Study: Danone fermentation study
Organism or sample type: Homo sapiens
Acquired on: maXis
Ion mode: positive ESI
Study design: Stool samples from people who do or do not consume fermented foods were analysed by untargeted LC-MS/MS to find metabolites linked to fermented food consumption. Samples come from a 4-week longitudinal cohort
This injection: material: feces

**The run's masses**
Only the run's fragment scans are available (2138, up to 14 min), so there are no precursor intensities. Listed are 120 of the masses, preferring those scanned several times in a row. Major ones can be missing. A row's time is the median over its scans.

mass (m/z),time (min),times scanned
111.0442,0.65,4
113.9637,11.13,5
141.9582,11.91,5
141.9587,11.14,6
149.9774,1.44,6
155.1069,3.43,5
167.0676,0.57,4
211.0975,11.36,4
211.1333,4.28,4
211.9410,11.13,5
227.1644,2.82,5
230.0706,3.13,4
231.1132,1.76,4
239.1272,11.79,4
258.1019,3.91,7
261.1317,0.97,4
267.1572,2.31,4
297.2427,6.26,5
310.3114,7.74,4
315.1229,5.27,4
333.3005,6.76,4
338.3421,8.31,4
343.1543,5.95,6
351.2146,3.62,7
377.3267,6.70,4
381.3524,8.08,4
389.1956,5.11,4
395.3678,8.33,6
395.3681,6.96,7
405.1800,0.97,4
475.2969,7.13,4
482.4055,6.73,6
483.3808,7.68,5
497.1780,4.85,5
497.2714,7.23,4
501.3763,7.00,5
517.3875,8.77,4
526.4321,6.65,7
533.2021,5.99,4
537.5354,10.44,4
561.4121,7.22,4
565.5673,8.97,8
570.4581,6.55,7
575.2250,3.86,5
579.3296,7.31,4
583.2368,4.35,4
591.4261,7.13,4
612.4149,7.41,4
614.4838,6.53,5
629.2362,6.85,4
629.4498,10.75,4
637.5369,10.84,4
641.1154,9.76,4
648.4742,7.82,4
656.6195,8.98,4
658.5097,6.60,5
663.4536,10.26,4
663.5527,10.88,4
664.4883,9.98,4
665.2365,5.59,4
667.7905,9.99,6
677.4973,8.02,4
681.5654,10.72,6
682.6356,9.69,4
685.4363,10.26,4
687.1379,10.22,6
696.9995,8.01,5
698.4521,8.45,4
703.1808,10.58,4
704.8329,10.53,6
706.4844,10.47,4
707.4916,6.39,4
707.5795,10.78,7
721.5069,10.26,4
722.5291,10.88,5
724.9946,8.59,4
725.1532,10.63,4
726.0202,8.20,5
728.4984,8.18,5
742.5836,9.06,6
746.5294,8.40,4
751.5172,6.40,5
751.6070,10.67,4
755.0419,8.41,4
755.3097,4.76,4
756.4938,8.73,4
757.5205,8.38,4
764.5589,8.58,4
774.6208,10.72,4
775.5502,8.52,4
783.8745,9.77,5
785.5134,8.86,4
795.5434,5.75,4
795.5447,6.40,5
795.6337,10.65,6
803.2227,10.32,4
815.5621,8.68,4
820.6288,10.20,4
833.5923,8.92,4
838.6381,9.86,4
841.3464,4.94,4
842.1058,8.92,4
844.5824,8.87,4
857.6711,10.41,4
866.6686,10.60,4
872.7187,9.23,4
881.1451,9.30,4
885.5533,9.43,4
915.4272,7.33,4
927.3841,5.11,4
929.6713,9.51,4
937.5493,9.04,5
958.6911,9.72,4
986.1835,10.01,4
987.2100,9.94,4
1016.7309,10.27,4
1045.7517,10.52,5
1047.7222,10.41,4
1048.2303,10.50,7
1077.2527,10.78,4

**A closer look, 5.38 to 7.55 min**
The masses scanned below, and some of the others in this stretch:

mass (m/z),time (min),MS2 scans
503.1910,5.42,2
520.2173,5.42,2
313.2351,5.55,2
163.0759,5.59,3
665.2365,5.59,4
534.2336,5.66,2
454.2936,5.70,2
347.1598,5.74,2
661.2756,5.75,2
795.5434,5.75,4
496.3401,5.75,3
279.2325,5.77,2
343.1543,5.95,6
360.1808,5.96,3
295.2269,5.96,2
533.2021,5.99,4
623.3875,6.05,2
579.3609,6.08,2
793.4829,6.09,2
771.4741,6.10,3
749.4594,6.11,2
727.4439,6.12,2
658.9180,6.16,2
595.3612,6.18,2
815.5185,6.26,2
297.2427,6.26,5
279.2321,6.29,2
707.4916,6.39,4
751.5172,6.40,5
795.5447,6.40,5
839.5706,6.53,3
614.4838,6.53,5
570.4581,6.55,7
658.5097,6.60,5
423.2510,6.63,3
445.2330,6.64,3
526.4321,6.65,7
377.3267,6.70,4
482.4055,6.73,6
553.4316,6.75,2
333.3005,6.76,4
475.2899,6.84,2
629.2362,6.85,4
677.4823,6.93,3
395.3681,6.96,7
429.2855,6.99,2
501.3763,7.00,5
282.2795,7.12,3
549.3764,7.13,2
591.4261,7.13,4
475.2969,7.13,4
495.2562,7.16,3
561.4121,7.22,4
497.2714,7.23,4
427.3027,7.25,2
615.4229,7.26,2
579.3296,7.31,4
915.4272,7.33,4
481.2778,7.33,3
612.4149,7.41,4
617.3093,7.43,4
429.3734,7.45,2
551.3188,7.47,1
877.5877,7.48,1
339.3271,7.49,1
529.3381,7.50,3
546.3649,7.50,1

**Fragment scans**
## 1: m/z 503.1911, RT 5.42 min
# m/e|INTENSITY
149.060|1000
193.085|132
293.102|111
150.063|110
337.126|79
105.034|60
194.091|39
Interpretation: Likely formula C26H30O10 ([M+H]+, ion C26H31O10+).
Chance of each structure for C26H30O10 [M+H]+: O=C(CCC(=O)OCCOCCOC(=O)c1ccccc1)OCCOCCOC(=O)c1ccccc1 (in silico), p=0.22; other, p=0.78
Annotated peaks: 149.060 C9H9O2+; 193.085 C11H13O3+; 293.102 C15H17O6+; 337.126 C17H21O7+

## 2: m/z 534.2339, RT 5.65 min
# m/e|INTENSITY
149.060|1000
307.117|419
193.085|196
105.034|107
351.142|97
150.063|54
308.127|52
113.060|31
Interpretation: Likely formula C27H32O10 ([M+NH4]+, ion C27H36NO10+).
Chance of each structure for C27H32O10 [M+NH4]+: O=C(CCCC(=O)OCCOCCOC(=O)c1ccccc1)OCCOCCOC(=O)c1ccccc1 (in silico), p=0.20; other, p=0.80
Annotated peaks: 105.034 C7H5O+; 149.060 C9H9O2+; 193.085 C11H13O3+; 307.117 C16H19O6+; 308.127 C19H18NO3+; 351.142 C18H23O7+

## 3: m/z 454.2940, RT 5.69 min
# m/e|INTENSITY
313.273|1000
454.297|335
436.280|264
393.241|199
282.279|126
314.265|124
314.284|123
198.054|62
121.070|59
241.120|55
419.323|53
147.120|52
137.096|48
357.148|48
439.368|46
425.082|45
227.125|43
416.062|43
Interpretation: Fragments are those of a lysophosphatidylethanolamine. Mass fits LPE 16:0, C21H44NO7P, as [M+H]+.
Annotated peaks: 137.096 C9H13O+; 241.120 C9H22O5P+; 282.279 C18H36NO+; 313.273 C19H37O3+; 393.241 C19H38O6P+ (C2H7NO lost); 436.280 C21H43NO6P+ (H2O lost); 454.297 C21H45NO7P+ precursor

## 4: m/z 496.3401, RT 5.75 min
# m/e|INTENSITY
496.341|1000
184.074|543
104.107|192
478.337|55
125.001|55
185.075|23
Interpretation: Fragments are those of a lysophosphatidylcholine. Mass fits LPC 16:0, C24H50NO7P, as [M+H]+.
Annotated peaks: 104.107 C5H14NO+; 125.001 C2H6O4P+; 184.074 C5H15NO4P+; 496.341 C24H51NO7P+ precursor

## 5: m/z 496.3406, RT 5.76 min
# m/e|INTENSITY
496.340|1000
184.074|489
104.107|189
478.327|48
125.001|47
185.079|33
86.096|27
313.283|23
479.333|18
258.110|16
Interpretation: LPC 16:0, C24H50NO7P, [M+H]+; lysophosphatidylcholine by its class-specific fragments. Branching and the place of the chain on the backbone are not determined.
Annotated peaks: 86.096 C5H12N+; 104.107 C5H14NO+; 184.074 C5H15NO4P+; 478.327 C24H49NO6P+ (H2O lost); 496.340 C24H51NO7P+ precursor

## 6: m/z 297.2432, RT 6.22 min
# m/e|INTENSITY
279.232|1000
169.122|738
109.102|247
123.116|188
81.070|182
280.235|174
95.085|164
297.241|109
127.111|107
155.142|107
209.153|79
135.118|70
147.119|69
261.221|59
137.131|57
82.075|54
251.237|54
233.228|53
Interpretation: The ion is C18H33O3+.
Annotated peaks: 81.070 C6H9+; 95.085 C7H11+; 109.102 C8H13+; 123.116 C9H15+; 127.111 C8H15O+; 137.131 C10H17+; 155.142 C10H19O+; 169.122 C10H17O2+; 209.153 C13H21O2+ (C5H12O lost); 251.237 C17H31O+ (CH2O2 lost); 261.221 C18H29O+ (2 H2O lost); 279.232 C18H31O2+ (H2O lost); 297.241 C18H33O3+ precursor

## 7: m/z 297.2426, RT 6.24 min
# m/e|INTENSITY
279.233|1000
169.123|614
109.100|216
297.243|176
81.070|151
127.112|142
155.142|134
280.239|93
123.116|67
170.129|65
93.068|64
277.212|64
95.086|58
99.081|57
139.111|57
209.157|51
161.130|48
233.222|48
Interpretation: The ion is C18H33O3+.
Annotated peaks: 81.070 C6H9+; 95.086 C7H11+; 99.081 C6H11O+; 109.100 C8H13+; 123.116 C9H15+; 127.112 C8H15O+; 139.111 C9H15O+; 155.142 C10H19O+; 169.123 C10H17O2+; 279.233 C18H31O2+ (H2O lost); 297.243 C18H33O3+ precursor

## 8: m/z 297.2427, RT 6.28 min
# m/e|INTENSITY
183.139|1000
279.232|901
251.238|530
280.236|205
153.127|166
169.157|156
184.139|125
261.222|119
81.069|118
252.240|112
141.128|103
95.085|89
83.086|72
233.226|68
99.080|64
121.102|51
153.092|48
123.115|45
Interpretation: The ion is C18H33O3+.
Annotated peaks: 81.069 C6H9+; 83.086 C6H11+; 95.085 C7H11+; 99.080 C6H11O+; 121.102 C9H13+; 141.128 C9H17O+; 153.127 C10H17O+; 183.139 C11H19O2+; 233.226 C17H29+ (CH2O2 + H2O lost); 251.238 C17H31O+ (CH2O2 lost); 261.222 C18H29O+ (2 H2O lost); 279.232 C18H31O2+ (H2O lost)

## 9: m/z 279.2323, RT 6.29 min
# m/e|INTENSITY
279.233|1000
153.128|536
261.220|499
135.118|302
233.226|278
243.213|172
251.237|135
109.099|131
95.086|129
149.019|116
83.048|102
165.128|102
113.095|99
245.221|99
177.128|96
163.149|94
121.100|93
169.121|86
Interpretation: The ion is C18H31O2+.
Annotated peaks: 95.086 C7H11+; 113.095 C7H13O+; 121.100 C9H13+; 135.118 C10H15+; 153.128 C10H17O+; 165.128 C11H17O+; 169.121 C10H17O2+; 177.128 C12H17O+; 233.226 C17H29+ (CH2O2 lost); 251.237 C17H31O+ (CO lost); 261.220 C18H29O+ (H2O lost); 279.233 C18H31O2+ precursor

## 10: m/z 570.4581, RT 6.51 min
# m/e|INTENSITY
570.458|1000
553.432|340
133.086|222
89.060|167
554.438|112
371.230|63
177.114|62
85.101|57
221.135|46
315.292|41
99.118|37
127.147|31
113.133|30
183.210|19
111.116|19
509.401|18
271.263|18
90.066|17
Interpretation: Likely formula C29H60O9 ([M+NH4]+, ion C29H64NO9+).
Chance of each structure for C29H60O9 [M+NH4]+: CCCCCCCCCCCCCOCCOCCOCCOCCOCCOCCOCCOCCO, p=0.33; CC(C)CCCCCCCCCCOCCOCCOCCOCCOCCOCCOCCOCCO, p=0.07; other, p=0.60
Annotated peaks: 85.101 C6H13+; 89.060 C4H9O2+; 99.118 C7H15+; 111.116 C8H15+; 113.133 C8H17+; 133.086 C6H13O3+; 177.114 C11H15NO+•; 183.210 C13H27+; 271.263 C17H35O2+; 509.401 C27H57O8+ (C2H7NO lost); 553.432 C29H61O9+ (NH3 lost); 570.458 C29H64NO9+ precursor

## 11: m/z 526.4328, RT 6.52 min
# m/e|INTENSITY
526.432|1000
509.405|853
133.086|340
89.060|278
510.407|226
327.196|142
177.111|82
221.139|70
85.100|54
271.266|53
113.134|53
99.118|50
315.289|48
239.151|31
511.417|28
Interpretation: Likely formula C27H56O8 ([M+NH4]+, ion C27H60NO8+).
Chance of each structure for C27H56O8 [M+NH4]+: CCCCCCCCCCCCCOCCOCCOCCOCCOCCOCCOCCO, p=0.23; CC(C)CCCCCCCCCCOCCOCCOCCOCCOCCOCCOCCO, p=0.16; other, p=0.61
Annotated peaks: 85.100 C6H13+; 509.405 C27H57O8+ (NH3 lost); 526.432 C27H60NO8+ precursor

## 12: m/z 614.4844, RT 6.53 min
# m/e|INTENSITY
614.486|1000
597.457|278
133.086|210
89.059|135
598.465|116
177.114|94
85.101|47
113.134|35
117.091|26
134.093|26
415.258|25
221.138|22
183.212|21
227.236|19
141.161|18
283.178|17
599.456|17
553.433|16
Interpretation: The ion is C31H68NO10+.
Annotated peaks: 85.101 C6H13+; 89.059 C4H9O2+; 117.091 C6H13O2+; 133.086 C6H13O3+; 177.114 C11H15NO+•; 221.138 C10H21O5+; 227.236 C15H31O+; 553.433 C29H61O9+ (C2H7NO lost); 597.457 C31H65O10+ (NH3 lost); 614.486 C31H68NO10+ precursor

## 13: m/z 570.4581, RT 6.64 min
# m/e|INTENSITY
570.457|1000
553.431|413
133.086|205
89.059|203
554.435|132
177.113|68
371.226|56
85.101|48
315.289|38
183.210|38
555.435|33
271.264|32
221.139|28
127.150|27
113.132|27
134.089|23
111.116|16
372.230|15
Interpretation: Likely formula C29H60O9 ([M+NH4]+, ion C29H64NO9+).
Chance of each structure for C29H60O9 [M+NH4]+: CCCCCCCCCCCCCOCCOCCOCCOCCOCCOCCOCCOCCO, p=0.33; CC(C)CCCCCCCCCCOCCOCCOCCOCCOCCOCCOCCOCCO, p=0.07; other, p=0.60
Annotated peaks: 85.101 C6H13+; 89.059 C4H9O2+; 113.132 C8H17+; 133.086 C6H13O3+; 177.113 C8H17O4+; 183.210 C13H27+; 221.139 C10H21O5+; 271.264 C17H35O2+; 371.226 C16H35O9+; 553.431 C29H61O9+ (NH3 lost)

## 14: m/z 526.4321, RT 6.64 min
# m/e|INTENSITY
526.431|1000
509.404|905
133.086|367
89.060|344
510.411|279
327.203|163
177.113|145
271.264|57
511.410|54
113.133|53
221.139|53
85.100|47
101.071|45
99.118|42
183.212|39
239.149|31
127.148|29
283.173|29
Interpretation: Likely formula C27H56O8 ([M+NH4]+, ion C27H60NO8+).
Chance of each structure for C27H56O8 [M+NH4]+: CCCCCCCCCCCCCOCCOCCOCCOCCOCCOCCOCCO, p=0.23; CC(C)CCCCCCCCCCOCCOCCOCCOCCOCCOCCOCCO, p=0.16; other, p=0.61
Annotated peaks: 85.100 C6H13+; 99.118 C7H15+; 271.264 C17H35O2+; 327.203 C14H31O8+; 509.404 C27H57O8+ (NH3 lost); 526.431 C27H60NO8+ precursor

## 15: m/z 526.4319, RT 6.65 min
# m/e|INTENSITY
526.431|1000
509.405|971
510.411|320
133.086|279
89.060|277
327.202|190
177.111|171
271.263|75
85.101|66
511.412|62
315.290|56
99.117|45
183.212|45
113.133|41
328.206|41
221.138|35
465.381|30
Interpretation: Likely formula C27H56O8 ([M+NH4]+, ion C27H60NO8+). Class: Organooxygen compounds.
Chance of each structure for C27H56O8 [M+NH4]+: CCCCCCCCCCCCCOCCOCCOCCOCCOCCOCCOCCO, p=0.23; CC(C)CCCCCCCCCCOCCOCCOCCOCCOCCOCCOCCO, p=0.16; other, p=0.61
Annotated peaks: 85.101 C6H13+; 99.117 C7H15+; 113.133 C8H17+; 183.212 C13H27+; 271.263 C17H35O2+; 327.202 C14H31O8+; 509.405 C27H57O8+ (NH3 lost); 526.431 C27H60NO8+ precursor

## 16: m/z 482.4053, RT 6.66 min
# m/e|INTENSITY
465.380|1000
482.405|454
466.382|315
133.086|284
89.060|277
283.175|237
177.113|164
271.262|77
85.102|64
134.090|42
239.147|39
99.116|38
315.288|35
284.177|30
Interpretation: Likely formula C25H52O7 ([M+NH4]+, ion C25H56NO7+). Class: Organooxygen compounds.
Chance of each structure for C25H52O7 [M+NH4]+: CCCCCCCCCCCCCOCCOCCOCCOCCOCCOCCO, p=0.33; CC(C)CCCCCCCCCCOCCOCCOCCOCCOCCOCCO, p=0.15; other, p=0.52
Annotated peaks: 85.102 C6H13+; 283.175 C12H27O7+; 465.380 C25H53O7+ (NH3 lost); 482.405 C25H56NO7+ precursor

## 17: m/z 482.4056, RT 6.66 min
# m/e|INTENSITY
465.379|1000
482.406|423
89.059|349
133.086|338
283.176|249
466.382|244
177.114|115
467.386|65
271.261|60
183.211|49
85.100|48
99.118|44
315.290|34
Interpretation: Likely formula C25H52O7 ([M+NH4]+, ion C25H56NO7+).
Chance of each structure for C25H52O7 [M+NH4]+: CCCCCCCCCCCCCOCCOCCOCCOCCOCCOCCO, p=0.33; CC(C)CCCCCCCCCCOCCOCCOCCOCCOCCOCCO, p=0.15; other, p=0.52
Annotated peaks: 99.118 C7H15+; 183.211 C13H27+; 465.379 C25H53O7+ (NH3 lost); 482.406 C25H56NO7+ precursor

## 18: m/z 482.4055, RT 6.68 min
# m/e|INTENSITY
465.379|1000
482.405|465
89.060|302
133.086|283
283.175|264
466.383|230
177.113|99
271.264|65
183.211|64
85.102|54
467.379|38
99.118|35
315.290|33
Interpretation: Likely formula C25H52O7 ([M+NH4]+, ion C25H56NO7+).
Chance of each structure for C25H52O7 [M+NH4]+: CCCCCCCCCCCCCOCCOCCOCCOCCOCCOCCO, p=0.33; CC(C)CCCCCCCCCCOCCOCCOCCOCCOCCOCCO, p=0.15; other, p=0.52
Annotated peaks: 183.211 C13H27+; 283.175 C12H27O7+; 465.379 C25H53O7+ (NH3 lost); 482.405 C25H56NO7+ precursor

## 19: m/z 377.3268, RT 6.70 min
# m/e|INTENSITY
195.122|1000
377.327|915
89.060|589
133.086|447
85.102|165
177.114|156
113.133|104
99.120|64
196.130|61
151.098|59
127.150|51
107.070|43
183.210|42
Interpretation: Likely formula C21H44O5 ([M+H]+, ion C21H45O5+). Class: Organooxygen compounds.
Chance of each structure for C21H44O5 [M+H]+: 2-[2-[2-(2-tridecoxyethoxy)ethoxy]ethoxy]ethanol, CCCCCCCCCCCCCOCCOCCOCCOCCO, p=0.43; 2-[2-[2-[2-(11-methyldodecoxy)ethoxy]ethoxy]ethoxy]ethanol, CC(C)CCCCCCCCCCOCCOCCOCCOCCO, p=0.05; other, p=0.52
Annotated peaks: 85.102 C6H13+; 107.070 C4H11O3+; 183.210 C13H27+; 195.122 C8H19O5+; 377.327 C21H45O5+ precursor

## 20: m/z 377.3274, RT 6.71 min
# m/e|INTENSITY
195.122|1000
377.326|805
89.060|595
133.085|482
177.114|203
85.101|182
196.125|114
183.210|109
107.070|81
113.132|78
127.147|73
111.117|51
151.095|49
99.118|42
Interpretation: Likely formula C21H44O5 ([M+H]+, ion C21H45O5+).
Chance of each structure for C21H44O5 [M+H]+: 2-[2-[2-(2-tridecoxyethoxy)ethoxy]ethoxy]ethanol, CCCCCCCCCCCCCOCCOCCOCCOCCO, p=0.43; 2-[2-[2-[2-(11-methyldodecoxy)ethoxy]ethoxy]ethoxy]ethanol, CC(C)CCCCCCCCCCOCCOCCOCCOCCO, p=0.05; other, p=0.52
Annotated peaks: 85.101 C6H13+; 99.118 C7H15+; 107.070 C4H11O3+; 111.117 C8H15+; 113.132 C8H17+; 183.210 C13H27+; 195.122 C8H19O5+; 377.326 C21H45O5+ precursor

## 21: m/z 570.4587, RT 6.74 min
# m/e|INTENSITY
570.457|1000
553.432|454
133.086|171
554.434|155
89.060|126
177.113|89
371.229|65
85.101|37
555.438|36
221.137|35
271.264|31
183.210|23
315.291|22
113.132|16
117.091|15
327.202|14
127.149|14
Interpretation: Likely formula C29H60O9 ([M+NH4]+, ion C29H64NO9+).
Chance of each structure for C29H60O9 [M+NH4]+: CCCCCCCCCCCCCOCCOCCOCCOCCOCCOCCOCCOCCO, p=0.33; CC(C)CCCCCCCCCCOCCOCCOCCOCCOCCOCCOCCOCCO, p=0.07; other, p=0.60
Annotated peaks: 85.101 C6H13+; 89.060 C4H9O2+; 133.086 C6H13O3+; 183.210 C13H27+; 271.264 C17H35O2+; 371.229 C16H35O9+; 553.432 C29H61O9+ (NH3 lost); 570.457 C29H64NO9+ precursor

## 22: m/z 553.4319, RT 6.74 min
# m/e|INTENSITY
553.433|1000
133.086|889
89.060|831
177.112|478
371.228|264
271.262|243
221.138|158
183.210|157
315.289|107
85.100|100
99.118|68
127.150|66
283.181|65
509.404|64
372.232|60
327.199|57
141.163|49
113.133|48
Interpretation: Likely formula C29H60O9 ([M+H]+, ion C29H61O9+). Class: Organooxygen compounds.
Chance of each structure for C29H60O9 [M+H]+: CCCCCCCCCCCCCOCCOCCOCCOCCOCCOCCOCCOCCO, p=0.36; CC(C)CCCCCCCCCCOCCOCCOCCOCCOCCOCCOCCOCCO, p=0.05; other, p=0.59
Annotated peaks: 85.100 C6H13+; 89.060 C4H9O2+; 113.133 C8H17+; 133.086 C6H13O3+; 141.163 C10H21+; 177.112 C8H17O4+; 183.210 C13H27+; 221.138 C10H21O5+; 271.262 C17H35O2+; 315.289 C19H39O3+; 327.199 C14H31O8+; 371.228 C16H35O9+; 509.404 C27H57O8+ (C2H4O lost); 553.433 C29H61O9+ precursor

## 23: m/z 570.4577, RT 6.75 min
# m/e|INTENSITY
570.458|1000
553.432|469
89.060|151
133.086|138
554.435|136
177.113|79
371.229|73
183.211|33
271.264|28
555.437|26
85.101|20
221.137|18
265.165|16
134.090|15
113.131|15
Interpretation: Likely formula C29H60O9 ([M+NH4]+, ion C29H64NO9+). Class: Organooxygen compounds.
Chance of each structure for C29H60O9 [M+NH4]+: CCCCCCCCCCCCCOCCOCCOCCOCCOCCOCCOCCOCCO, p=0.33; CC(C)CCCCCCCCCCOCCOCCOCCOCCOCCOCCOCCOCCO, p=0.07; other, p=0.60
Annotated peaks: 85.101 C6H13+; 89.060 C4H9O2+; 133.086 C6H13O3+; 183.211 C13H27+; 553.432 C29H61O9+ (NH3 lost); 570.458 C29H64NO9+ precursor

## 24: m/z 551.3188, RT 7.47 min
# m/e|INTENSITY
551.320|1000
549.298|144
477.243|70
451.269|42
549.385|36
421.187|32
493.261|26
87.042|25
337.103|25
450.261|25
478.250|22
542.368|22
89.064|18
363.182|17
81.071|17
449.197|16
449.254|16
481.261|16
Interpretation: Ion formula probably C28H48NaO9+. Another ion of the same compound would help confirm this.

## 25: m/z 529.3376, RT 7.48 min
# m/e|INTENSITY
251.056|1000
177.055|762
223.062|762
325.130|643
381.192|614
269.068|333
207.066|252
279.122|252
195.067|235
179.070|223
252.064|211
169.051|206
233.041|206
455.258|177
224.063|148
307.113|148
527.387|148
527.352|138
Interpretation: Ion formula probably C28H49O9+.

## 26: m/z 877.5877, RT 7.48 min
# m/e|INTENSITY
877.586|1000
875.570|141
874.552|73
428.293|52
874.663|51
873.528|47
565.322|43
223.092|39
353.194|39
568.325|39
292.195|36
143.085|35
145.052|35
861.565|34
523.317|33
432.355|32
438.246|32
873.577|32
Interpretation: Small ions: 143.085 C11H11+. Formula: undetermined. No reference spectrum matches.

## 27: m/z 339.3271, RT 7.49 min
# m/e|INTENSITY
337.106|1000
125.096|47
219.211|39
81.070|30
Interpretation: The ion is C22H43O2+. This scan alone may not settle the call. Some main peaks are unassigned, so the spectrum may be mixed.

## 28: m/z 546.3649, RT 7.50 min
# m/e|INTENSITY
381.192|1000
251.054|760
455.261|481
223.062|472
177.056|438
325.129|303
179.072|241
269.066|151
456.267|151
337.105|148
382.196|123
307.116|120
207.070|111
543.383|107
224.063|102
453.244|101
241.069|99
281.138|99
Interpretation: Formula: undetermined. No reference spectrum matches.

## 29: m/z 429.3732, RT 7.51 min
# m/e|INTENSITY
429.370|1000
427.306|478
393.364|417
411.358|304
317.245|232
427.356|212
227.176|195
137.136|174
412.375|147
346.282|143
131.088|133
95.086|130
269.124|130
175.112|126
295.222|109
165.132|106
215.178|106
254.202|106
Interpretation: Ion formula probably C29H49O2+.

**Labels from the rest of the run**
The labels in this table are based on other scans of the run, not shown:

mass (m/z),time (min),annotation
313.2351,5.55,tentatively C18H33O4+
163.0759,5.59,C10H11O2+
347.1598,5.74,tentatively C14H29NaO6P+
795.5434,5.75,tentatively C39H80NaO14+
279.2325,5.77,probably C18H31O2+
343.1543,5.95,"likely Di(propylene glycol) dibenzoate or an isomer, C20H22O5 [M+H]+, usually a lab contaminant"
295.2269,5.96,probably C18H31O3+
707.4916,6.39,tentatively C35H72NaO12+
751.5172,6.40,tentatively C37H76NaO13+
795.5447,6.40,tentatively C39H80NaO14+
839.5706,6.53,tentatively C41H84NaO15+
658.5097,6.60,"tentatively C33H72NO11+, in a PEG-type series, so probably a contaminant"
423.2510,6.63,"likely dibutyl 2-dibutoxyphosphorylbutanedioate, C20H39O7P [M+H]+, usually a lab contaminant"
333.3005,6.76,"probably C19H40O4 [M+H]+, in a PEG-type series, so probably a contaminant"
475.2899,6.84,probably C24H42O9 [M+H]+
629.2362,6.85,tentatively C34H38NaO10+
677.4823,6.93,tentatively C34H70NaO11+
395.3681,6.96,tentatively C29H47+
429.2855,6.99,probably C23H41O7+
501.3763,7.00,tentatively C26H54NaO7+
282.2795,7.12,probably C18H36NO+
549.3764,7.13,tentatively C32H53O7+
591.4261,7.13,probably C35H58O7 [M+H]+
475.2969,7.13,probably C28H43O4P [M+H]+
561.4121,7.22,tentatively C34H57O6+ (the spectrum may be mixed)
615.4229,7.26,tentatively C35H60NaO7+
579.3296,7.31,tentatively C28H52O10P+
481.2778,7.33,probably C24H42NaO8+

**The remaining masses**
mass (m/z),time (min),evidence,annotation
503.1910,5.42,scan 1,probably C26H30O10 [M+H]+
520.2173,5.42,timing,probably [M+NH4]+ of the molecule that gives 503.1910 (C26H30O10)
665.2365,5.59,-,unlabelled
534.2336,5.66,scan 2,probably C27H32O10 [M+NH4]+
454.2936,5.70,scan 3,"LPE 16:0, C21H44NO7P [M+H]+"
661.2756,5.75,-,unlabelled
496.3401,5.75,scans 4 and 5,"LPC 16:0, C24H50NO7P [M+H]+"
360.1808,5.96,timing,"probably [M+NH4]+ of the molecule that gives 343.1543 (likely Di(propylene glycol) dibenzoate or an isomer), usually a lab contaminant"
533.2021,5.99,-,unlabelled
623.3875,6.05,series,"probably a PEG-type polymer or detergent, one of a series with steps of C2H4O"
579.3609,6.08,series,"probably a PEG-type polymer or detergent, one of a series with steps of C2H4O"
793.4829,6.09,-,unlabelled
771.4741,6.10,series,"probably a PEG-type polymer or detergent, one of a series with steps of C2H4O"
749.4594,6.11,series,"probably a PEG-type polymer or detergent, one of a series with steps of C2H4O"
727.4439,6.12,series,"probably a PEG-type polymer or detergent, one of a series with steps of C2H4O"
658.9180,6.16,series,"probably a PEG-type polymer or detergent, one of a series with steps of C2H4O"
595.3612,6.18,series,"probably a PEG-type polymer or detergent, one of a series with steps of C2H4O"
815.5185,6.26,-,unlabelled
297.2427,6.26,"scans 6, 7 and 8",C18H33O3+
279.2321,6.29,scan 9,C18H31O2+
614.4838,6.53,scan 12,"C31H68NO10+, in a PEG-type series, so probably a contaminant"
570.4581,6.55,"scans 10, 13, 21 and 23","probably C29H60O9 [M+NH4]+, in a PEG-type series, so probably a contaminant"
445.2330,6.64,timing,"probably [M+Na]+ of the molecule that gives 423.2510 (likely dibutyl 2-dibutoxyphosphorylbutanedioate), usually a lab contaminant"
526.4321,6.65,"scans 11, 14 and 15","probably C27H56O8 [M+NH4]+, in a PEG-type series, so probably a contaminant"
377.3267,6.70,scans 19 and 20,"probably C21H44O5 [M+H]+, in a PEG-type series, so probably a contaminant"
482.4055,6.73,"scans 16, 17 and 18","probably C25H52O7 [M+NH4]+, in a PEG-type series, so probably a contaminant"
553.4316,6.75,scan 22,"probably C29H60O9 [M+H]+, in a PEG-type series, so probably a contaminant"
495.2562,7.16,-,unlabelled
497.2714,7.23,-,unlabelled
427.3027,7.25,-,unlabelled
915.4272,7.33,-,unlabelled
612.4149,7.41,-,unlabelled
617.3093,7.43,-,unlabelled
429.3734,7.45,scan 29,tentatively C29H49O2+
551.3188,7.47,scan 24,tentatively C28H48NaO9+
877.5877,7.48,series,"probably a PEG-type polymer or detergent, one of a series with steps of C2H4O"
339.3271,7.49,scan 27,probably C22H43O2+ (the spectrum may be mixed)
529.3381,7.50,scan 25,tentatively C28H49O9+
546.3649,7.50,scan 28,unlabelled

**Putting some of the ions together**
- At 5.42 min, 2 masses probably come from one molecule, C26H30O10: 503.1910 [M+H]+ and 520.2173 [M+NH4]+.
- At 5.95 min, 2 masses probably come from one molecule, likely Di(propylene glycol) dibenzoate or an isomer (C20H22O5), usually a lab contaminant: 343.1543 [M+H]+ and 360.1808 [M+NH4]+.
- At 6.63 min, 2 masses probably come from one molecule, likely dibutyl 2-dibutoxyphosphorylbutanedioate (C20H39O7P), usually a lab contaminant: 423.2510 [M+H]+ and 445.2330 [M+Na]+.